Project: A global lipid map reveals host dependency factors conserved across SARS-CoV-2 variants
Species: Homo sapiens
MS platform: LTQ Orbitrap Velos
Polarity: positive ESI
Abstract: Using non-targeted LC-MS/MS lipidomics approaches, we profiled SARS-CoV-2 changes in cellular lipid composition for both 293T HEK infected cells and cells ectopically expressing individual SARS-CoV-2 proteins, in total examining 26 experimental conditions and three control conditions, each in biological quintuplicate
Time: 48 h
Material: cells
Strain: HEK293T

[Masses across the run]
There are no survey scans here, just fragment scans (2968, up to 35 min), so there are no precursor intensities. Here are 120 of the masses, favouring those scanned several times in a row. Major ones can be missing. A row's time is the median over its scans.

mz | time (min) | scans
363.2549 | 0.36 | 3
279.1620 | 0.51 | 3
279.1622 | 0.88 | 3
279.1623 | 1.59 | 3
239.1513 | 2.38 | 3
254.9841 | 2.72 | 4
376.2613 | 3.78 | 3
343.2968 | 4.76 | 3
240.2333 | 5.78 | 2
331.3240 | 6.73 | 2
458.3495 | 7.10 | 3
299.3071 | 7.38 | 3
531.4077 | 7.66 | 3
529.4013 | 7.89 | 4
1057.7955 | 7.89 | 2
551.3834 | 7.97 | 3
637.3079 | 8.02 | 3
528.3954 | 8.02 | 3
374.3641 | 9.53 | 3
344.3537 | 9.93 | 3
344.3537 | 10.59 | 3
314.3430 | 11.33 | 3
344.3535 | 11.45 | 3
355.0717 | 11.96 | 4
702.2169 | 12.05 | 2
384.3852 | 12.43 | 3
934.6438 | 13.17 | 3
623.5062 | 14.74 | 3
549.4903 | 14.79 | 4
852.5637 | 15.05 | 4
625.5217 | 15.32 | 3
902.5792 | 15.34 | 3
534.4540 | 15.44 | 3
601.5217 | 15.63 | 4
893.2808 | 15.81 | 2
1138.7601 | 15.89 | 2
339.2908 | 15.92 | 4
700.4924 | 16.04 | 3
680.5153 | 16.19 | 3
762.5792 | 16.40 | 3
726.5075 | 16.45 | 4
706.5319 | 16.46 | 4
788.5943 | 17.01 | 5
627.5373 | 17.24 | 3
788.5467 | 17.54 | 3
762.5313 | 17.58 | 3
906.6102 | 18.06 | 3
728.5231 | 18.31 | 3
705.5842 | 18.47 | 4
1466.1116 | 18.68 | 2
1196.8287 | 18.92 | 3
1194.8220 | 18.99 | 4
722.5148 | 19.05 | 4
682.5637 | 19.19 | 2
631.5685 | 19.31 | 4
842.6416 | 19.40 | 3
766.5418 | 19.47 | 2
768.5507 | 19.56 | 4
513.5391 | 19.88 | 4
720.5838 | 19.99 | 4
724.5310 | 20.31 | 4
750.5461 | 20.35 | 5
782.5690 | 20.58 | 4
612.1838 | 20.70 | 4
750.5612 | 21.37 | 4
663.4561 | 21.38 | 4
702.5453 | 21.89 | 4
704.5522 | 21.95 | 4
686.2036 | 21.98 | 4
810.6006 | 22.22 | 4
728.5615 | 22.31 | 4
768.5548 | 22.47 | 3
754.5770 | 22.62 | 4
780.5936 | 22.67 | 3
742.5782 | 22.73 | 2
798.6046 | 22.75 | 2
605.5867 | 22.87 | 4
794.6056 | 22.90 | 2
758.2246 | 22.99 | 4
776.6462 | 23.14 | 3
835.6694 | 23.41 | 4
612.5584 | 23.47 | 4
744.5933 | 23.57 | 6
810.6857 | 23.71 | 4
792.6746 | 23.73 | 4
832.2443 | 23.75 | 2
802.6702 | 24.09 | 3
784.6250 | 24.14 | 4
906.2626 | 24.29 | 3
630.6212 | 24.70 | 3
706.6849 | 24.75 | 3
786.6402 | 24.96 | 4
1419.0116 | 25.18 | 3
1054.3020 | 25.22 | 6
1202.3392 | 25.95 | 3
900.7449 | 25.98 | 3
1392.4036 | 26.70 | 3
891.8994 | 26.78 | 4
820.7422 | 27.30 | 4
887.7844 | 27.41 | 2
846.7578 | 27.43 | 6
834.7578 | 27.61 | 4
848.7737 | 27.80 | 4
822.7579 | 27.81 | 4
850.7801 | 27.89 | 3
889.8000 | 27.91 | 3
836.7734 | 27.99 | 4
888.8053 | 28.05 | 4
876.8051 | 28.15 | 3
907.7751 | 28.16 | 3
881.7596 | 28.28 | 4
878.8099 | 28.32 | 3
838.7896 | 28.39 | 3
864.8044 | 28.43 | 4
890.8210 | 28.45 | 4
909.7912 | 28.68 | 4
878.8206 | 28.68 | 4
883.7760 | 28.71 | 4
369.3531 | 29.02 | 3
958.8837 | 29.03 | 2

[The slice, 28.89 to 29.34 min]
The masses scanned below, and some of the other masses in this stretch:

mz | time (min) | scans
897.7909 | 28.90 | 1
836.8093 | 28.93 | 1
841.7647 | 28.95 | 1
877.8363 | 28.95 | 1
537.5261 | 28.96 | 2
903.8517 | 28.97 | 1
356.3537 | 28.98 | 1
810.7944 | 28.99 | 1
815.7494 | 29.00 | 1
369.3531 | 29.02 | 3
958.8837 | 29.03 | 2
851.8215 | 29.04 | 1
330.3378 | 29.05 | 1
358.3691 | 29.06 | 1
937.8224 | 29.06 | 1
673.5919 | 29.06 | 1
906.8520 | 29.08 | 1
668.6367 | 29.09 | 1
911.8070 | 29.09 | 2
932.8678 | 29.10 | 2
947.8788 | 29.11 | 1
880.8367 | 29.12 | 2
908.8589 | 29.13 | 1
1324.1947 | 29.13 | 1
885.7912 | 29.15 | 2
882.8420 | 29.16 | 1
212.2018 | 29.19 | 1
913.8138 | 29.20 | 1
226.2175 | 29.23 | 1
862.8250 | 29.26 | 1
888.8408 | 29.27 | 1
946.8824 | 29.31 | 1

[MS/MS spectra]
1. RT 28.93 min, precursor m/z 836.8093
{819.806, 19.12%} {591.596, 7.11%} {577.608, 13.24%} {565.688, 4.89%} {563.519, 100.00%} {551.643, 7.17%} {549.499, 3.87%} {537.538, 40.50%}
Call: Best ion formula, uncertain: C53H106NO5+. Much of the strong signal is not assigned to this ion.

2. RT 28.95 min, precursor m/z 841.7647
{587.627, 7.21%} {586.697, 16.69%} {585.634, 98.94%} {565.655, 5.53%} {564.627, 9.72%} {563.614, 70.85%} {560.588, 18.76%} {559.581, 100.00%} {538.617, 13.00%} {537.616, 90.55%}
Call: Best ion formula, uncertain: C53H102NaO5+.
Assigned peaks: 563.614 C39H79O+; 559.581 C37H76NaO+

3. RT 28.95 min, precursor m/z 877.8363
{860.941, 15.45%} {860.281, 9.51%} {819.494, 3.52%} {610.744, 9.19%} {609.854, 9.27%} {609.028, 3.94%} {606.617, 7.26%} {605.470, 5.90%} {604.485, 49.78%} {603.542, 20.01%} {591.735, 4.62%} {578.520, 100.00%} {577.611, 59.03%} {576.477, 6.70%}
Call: Best ion formula, uncertain: C55H109N2O5+. This scan alone may not settle the call. Much of the strong signal is not assigned to this ion.

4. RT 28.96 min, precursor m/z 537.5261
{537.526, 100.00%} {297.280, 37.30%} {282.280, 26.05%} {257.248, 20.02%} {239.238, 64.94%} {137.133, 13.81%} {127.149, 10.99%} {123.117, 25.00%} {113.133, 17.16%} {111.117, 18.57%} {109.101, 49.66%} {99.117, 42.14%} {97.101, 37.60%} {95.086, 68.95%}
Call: Candidate ion formulas, none certain: C35H69O3+ 0.86. The first would be C35H68O3 as [M+H]+. Under C35H69O3+: assigned ions: 297.280 C19H37O2+, 257.248 C16H33O2+, 239.238 C16H31O+, 137.133 C10H17+, 127.149 C9H19+, 123.117 C9H15+, 113.133 C8H17+, 111.117 C8H15+, 109.101 C8H13+, 99.117 C7H15+, 97.101 C7H13+, 95.086 C7H11+.

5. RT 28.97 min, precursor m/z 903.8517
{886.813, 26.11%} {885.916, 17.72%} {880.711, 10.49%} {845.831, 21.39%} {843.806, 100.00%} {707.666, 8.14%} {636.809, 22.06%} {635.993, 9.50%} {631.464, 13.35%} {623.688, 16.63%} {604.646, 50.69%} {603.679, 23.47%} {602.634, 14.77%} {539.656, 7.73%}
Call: Best ion formula, uncertain: C57H111N2O5+. Another ion of the same compound would help confirm this.

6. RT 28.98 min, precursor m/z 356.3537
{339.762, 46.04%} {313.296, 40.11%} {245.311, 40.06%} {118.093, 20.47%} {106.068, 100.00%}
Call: Composition C22H46NO2+; not identified further. Much of the strong signal is not assigned to this ion.

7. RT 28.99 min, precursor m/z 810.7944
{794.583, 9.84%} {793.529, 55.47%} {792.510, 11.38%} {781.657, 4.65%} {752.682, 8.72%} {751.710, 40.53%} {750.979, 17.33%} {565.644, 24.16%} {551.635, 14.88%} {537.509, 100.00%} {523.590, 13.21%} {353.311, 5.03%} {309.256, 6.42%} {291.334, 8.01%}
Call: Best ion formula, uncertain: C51H104NO5+.

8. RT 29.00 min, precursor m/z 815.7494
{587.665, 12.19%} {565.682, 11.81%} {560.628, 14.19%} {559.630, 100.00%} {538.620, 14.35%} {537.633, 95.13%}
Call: Best ion formula, uncertain: C51H100NaO5+. Another ion of the same compound would help confirm this.

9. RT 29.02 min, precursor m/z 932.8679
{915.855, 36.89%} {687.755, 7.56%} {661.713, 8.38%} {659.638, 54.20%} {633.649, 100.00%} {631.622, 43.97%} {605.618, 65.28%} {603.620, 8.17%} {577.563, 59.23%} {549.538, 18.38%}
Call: Best ion formula, uncertain: C59H114NO6+.

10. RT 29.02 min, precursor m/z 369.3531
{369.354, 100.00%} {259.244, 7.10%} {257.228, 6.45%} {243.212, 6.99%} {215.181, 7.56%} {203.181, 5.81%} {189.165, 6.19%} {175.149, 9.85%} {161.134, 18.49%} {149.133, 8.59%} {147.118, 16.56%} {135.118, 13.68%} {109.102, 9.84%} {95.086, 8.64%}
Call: Composition C27H45+; not identified further. Class: Steroids and steroid derivatives.
Assigned peaks: 369.354 C27H45+ (precursor); 259.244 C19H31+; 257.228 C19H29+; 243.212 C18H27+; 215.181 C16H23+; 203.181 C15H23+; 189.165 C14H21+; 175.149 C13H19+; 161.134 C12H17+; 149.133 C11H17+; 147.118 C11H15+; 135.118 C10H15+; 109.102 C8H13+; 95.086 C7H11+

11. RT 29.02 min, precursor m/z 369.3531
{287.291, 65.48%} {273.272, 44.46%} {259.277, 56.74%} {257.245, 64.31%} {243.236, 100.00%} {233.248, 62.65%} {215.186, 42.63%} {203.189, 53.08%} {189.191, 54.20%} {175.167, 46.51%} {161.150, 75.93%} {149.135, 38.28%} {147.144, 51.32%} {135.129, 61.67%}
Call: Composition C27H45+; not identified further. This scan alone may not settle the call. Much of the strong signal is not assigned to this ion.

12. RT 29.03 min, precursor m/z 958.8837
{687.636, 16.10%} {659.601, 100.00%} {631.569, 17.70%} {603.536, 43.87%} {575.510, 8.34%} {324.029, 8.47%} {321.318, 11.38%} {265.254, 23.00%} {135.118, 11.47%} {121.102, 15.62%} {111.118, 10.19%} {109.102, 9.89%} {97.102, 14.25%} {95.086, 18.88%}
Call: Lipid: TG 58:3 (C61H112O6, [M+NH4]+).
Assigned peaks: 659.601 C43H79O4+; 631.569 C41H75O4+; 603.536 C39H71O4+; 265.254 C18H33O+; 135.118 C10H15+; 121.102 C9H13+; 111.118 C8H15+; 109.102 C8H13+; 97.102 C7H13+; 95.086 C7H11+

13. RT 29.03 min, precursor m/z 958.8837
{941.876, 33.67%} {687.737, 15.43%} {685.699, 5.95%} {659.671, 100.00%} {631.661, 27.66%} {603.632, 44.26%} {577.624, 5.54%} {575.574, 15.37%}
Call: Best ion formula, uncertain: C61H116NO6+.
Assigned peaks: 659.671 C45H87O2+

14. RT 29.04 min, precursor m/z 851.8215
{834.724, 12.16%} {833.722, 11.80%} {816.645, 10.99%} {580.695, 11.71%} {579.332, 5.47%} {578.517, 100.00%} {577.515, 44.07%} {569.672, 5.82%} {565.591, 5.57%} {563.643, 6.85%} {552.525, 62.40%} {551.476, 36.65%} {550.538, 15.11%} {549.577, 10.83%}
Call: Best ion formula, uncertain: C53H107N2O5+. This scan alone may not settle the call.

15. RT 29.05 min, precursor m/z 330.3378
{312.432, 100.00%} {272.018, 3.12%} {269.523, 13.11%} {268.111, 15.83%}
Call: Composition C20H44NO2+; not identified further. Much of the strong signal is not assigned to this ion.

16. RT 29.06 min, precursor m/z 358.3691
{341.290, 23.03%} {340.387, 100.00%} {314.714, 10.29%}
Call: Best ion formula, uncertain: C22H48NO2+.

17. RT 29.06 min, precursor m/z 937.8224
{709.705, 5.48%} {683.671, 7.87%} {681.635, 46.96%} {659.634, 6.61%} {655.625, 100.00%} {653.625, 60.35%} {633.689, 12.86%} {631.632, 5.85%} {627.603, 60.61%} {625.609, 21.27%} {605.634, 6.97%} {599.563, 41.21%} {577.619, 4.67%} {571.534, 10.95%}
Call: Likely formula C59H110O6 ([M+Na]+, ion C59H110NaO6+). Class: Glycerolipids. This scan alone may not settle the call.
Assigned peaks: 655.625 C41H83O5+; 599.563 C37H75O5+

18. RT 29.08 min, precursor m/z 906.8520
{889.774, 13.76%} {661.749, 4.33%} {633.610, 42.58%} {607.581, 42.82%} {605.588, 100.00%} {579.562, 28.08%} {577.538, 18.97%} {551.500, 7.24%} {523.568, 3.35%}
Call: Best ion formula, uncertain: C57H112NO6+.
Assigned peaks: 605.588 C40H77O3+

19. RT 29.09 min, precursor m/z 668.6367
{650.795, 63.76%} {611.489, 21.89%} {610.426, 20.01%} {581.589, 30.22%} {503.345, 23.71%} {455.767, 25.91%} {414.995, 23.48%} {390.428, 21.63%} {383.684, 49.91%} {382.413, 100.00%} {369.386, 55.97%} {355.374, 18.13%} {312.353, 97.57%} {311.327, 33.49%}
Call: Best ion formula, uncertain: C45H82NO2+. This scan alone may not settle the call. Much of the strong signal is not assigned to this ion.

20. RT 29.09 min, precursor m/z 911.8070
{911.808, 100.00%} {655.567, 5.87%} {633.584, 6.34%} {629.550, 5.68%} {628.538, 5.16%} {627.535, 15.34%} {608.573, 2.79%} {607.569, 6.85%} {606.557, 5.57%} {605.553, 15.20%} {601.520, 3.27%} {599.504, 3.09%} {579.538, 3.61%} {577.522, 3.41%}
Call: Likely formula C57H108O6 ([M+Na]+, ion C57H108NaO6+). Class: Glycerolipids.
Assigned peaks: 911.808 C57H108NaO6+ (precursor); 655.567 C41H76NaO4+; 633.584 C41H77O4+; 629.550 C39H74NaO4+; 627.535 C39H72NaO4+; 607.569 C39H75O4+; 605.553 C39H73O4+; 599.504 C37H68NaO4+; 579.538 C37H71O4+; 577.522 C37H69O4+

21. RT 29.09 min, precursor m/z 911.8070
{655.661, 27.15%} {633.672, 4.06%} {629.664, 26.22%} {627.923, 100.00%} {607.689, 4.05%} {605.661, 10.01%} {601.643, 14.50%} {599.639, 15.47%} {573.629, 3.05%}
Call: Composition C57H108NaO6+; not identified further. This scan alone may not settle the call.

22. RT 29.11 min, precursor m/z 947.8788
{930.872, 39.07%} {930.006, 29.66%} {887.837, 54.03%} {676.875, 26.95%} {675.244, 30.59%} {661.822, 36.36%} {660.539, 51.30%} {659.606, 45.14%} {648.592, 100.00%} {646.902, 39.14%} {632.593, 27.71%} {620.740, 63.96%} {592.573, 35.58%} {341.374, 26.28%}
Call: Best ion formula, uncertain: C59H115N2O6+. Another ion of the same compound would help confirm this.

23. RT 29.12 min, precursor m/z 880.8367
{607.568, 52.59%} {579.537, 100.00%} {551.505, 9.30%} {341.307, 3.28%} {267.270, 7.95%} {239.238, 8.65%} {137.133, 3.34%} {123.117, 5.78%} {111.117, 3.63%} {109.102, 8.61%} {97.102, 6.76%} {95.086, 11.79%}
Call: Level 3: TG 52:0 | C55H106O6 | [M+NH4]+.
Assigned peaks: 607.568 C39H75O4+; 579.537 C37H71O4+; 551.505 C35H67O4+; 267.270 C18H35O+; 239.238 C16H31O+; 123.117 C9H15+; 109.102 C8H13+; 97.102 C7H13+; 95.086 C7H11+

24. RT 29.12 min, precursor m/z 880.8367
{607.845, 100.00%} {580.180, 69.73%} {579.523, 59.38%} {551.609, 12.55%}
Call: Best ion formula, uncertain: C55H110NO6+. Much of the strong signal is not assigned to this ion.

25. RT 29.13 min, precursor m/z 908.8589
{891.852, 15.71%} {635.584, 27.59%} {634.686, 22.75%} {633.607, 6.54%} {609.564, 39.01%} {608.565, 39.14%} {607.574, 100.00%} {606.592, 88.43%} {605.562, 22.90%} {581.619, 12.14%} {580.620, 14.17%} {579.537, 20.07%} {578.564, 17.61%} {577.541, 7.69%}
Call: Best ion formula, uncertain: C57H112NO6+. The selected precursor is its M+2 isotope peak.

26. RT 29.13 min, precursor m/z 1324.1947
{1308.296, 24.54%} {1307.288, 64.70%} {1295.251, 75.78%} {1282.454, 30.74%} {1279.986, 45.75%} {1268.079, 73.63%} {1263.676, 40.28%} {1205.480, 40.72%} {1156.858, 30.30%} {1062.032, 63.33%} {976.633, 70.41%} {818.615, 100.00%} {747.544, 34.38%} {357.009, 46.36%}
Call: Best ion formula, uncertain: C90H156NaO4+. Another ion of the same compound would help confirm this. Much of the strong signal is not assigned to this ion.

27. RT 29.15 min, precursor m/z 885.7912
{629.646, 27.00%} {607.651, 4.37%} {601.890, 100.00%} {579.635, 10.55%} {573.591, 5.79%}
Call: Comes out with scan 23, and together they fit one molecule, C55H106O6, as [M+NH4]+ there and [M+Na]+ here. So this ion is probably C55H106NaO6+.

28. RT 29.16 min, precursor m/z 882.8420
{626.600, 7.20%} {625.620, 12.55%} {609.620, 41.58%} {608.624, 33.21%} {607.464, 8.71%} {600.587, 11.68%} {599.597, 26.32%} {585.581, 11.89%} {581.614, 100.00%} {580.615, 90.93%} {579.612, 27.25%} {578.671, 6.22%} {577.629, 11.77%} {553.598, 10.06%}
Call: Best ion formula, uncertain: C55H110NO6+. The selected precursor is its M+2 isotope peak.

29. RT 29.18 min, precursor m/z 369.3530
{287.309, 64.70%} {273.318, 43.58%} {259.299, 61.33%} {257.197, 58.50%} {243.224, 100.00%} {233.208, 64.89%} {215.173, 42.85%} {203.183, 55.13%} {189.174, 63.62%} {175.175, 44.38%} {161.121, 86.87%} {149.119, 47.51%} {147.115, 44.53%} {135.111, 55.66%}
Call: Composition C27H45+; not identified further. This scan alone may not settle the call. Much of the strong signal is not assigned to this ion.

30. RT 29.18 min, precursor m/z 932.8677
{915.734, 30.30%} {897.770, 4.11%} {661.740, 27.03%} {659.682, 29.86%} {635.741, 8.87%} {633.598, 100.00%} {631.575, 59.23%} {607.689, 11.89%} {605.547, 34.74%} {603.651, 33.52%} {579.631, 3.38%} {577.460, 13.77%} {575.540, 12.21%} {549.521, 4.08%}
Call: Appears at about the same time as scan 17, and together they fit one molecule, C59H110O6, as [M+Na]+ there and [M+NH4]+ here. The ion is then C59H114NO6+.

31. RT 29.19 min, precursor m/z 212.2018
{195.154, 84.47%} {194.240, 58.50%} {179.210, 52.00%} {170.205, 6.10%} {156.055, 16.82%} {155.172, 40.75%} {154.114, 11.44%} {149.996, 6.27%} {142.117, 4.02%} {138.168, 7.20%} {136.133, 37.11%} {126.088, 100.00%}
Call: Best ion formula, uncertain: C13H26NO+. This scan alone may not settle the call. Much of the strong signal is not assigned to this ion.

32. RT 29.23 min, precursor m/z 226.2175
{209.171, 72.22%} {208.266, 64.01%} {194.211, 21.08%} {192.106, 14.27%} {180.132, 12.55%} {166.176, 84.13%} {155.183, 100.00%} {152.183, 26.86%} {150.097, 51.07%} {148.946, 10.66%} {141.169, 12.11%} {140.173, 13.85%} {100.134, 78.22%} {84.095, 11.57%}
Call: Best ion formula, uncertain: C14H28NO+. This scan alone may not settle the call. Much of the strong signal is not assigned to this ion.

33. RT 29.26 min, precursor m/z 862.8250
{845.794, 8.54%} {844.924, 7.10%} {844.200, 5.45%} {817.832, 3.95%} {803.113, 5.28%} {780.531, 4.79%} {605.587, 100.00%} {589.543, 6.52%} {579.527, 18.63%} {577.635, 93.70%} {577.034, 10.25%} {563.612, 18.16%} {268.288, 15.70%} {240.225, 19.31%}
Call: Best ion formula, uncertain: C55H108NO5+.

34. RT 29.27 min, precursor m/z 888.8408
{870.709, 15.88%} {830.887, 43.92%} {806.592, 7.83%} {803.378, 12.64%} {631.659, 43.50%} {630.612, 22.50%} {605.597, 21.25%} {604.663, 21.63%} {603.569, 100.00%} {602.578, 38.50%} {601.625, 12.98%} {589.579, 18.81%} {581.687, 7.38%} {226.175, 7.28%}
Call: Composition C57H110NO5+; not identified further. This scan alone may not settle the call.

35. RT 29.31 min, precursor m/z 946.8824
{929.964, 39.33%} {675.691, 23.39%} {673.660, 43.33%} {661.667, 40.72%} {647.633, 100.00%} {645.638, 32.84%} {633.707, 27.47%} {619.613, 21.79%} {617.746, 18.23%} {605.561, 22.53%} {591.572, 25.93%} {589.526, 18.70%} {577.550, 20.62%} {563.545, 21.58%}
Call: Best ion formula, uncertain: C60H116NO6+.

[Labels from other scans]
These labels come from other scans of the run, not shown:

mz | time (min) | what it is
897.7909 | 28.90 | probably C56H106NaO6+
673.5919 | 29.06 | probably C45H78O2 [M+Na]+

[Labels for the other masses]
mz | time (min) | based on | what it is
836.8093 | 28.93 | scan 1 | tentatively C53H106NO5+ (the spectrum may be mixed)
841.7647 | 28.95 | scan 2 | tentatively C53H102NaO5+
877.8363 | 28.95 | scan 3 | tentatively C55H109N2O5+ (the spectrum may be mixed)
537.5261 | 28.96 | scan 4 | unknown
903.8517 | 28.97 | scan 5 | tentatively C57H111N2O5+
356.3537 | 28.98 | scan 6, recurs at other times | probably C22H46NO2+ (the spectrum may be mixed) (perhaps background, or a peak's tail)
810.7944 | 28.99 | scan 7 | tentatively C51H104NO5+
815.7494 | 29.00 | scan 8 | tentatively C51H100NaO5+
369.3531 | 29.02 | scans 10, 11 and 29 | C27H45+
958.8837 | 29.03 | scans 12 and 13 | TG 58:3, C61H112O6 [M+NH4]+
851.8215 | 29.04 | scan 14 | tentatively C53H107N2O5+
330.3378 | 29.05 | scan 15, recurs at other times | probably C20H44NO2+ (the spectrum may be mixed) (perhaps background, or a peak's tail)
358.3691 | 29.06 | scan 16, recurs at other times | tentatively C22H48NO2+ (perhaps background, or a peak's tail)
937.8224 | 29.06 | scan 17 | probably C59H110O6 [M+Na]+
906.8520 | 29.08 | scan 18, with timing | probably [M+NH4]+ of the molecule that gives 911.8070 (C57H108O6)
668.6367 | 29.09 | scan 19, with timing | probably [M+NH4]+ of the molecule that gives 673.5919 (C45H78O2)
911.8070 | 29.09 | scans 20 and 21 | probably C57H108O6 [M+Na]+
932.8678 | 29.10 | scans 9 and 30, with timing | probably [M+NH4]+ of the molecule that gives 937.8224 (C59H110O6)
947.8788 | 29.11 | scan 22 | tentatively C59H115N2O6+
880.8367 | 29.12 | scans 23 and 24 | TG 52:0, C55H106O6 [M+NH4]+
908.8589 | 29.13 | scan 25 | perhaps an isotope peak of C57H112NO6+
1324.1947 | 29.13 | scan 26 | tentatively C90H156NaO4+ (the spectrum may be mixed)
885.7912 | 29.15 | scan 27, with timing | probably [M+Na]+ of the molecule that gives 880.8367 (TG 52:0)
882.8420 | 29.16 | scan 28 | perhaps an isotope peak of C55H110NO6+
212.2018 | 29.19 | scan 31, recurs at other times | tentatively C13H26NO+ (the spectrum may be mixed) (perhaps background, or a peak's tail)
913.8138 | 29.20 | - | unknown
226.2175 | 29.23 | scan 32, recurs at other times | tentatively C14H28NO+ (the spectrum may be mixed) (perhaps background, or a peak's tail)
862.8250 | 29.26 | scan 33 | tentatively C55H108NO5+
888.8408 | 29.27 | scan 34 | probably C57H110NO5+
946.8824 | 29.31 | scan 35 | tentatively C60H116NO6+

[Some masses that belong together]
- At 29.06 min, 2 masses probably come from one molecule, C59H110O6: 937.8224 [M+Na]+ and 932.8678 [M+NH4]+.
- At 29.06 min, 2 masses probably come from one molecule, C45H78O2: 673.5919 [M+Na]+ and 668.6367 [M+NH4]+.
- At 29.09 min, 2 masses probably come from one molecule, C57H108O6: 911.8070 [M+Na]+ and 906.8520 [M+NH4]+.
- At 29.12 min, 2 masses probably come from one molecule, TG 52:0 (C55H106O6): 880.8367 [M+NH4]+ and 885.7912 [M+Na]+.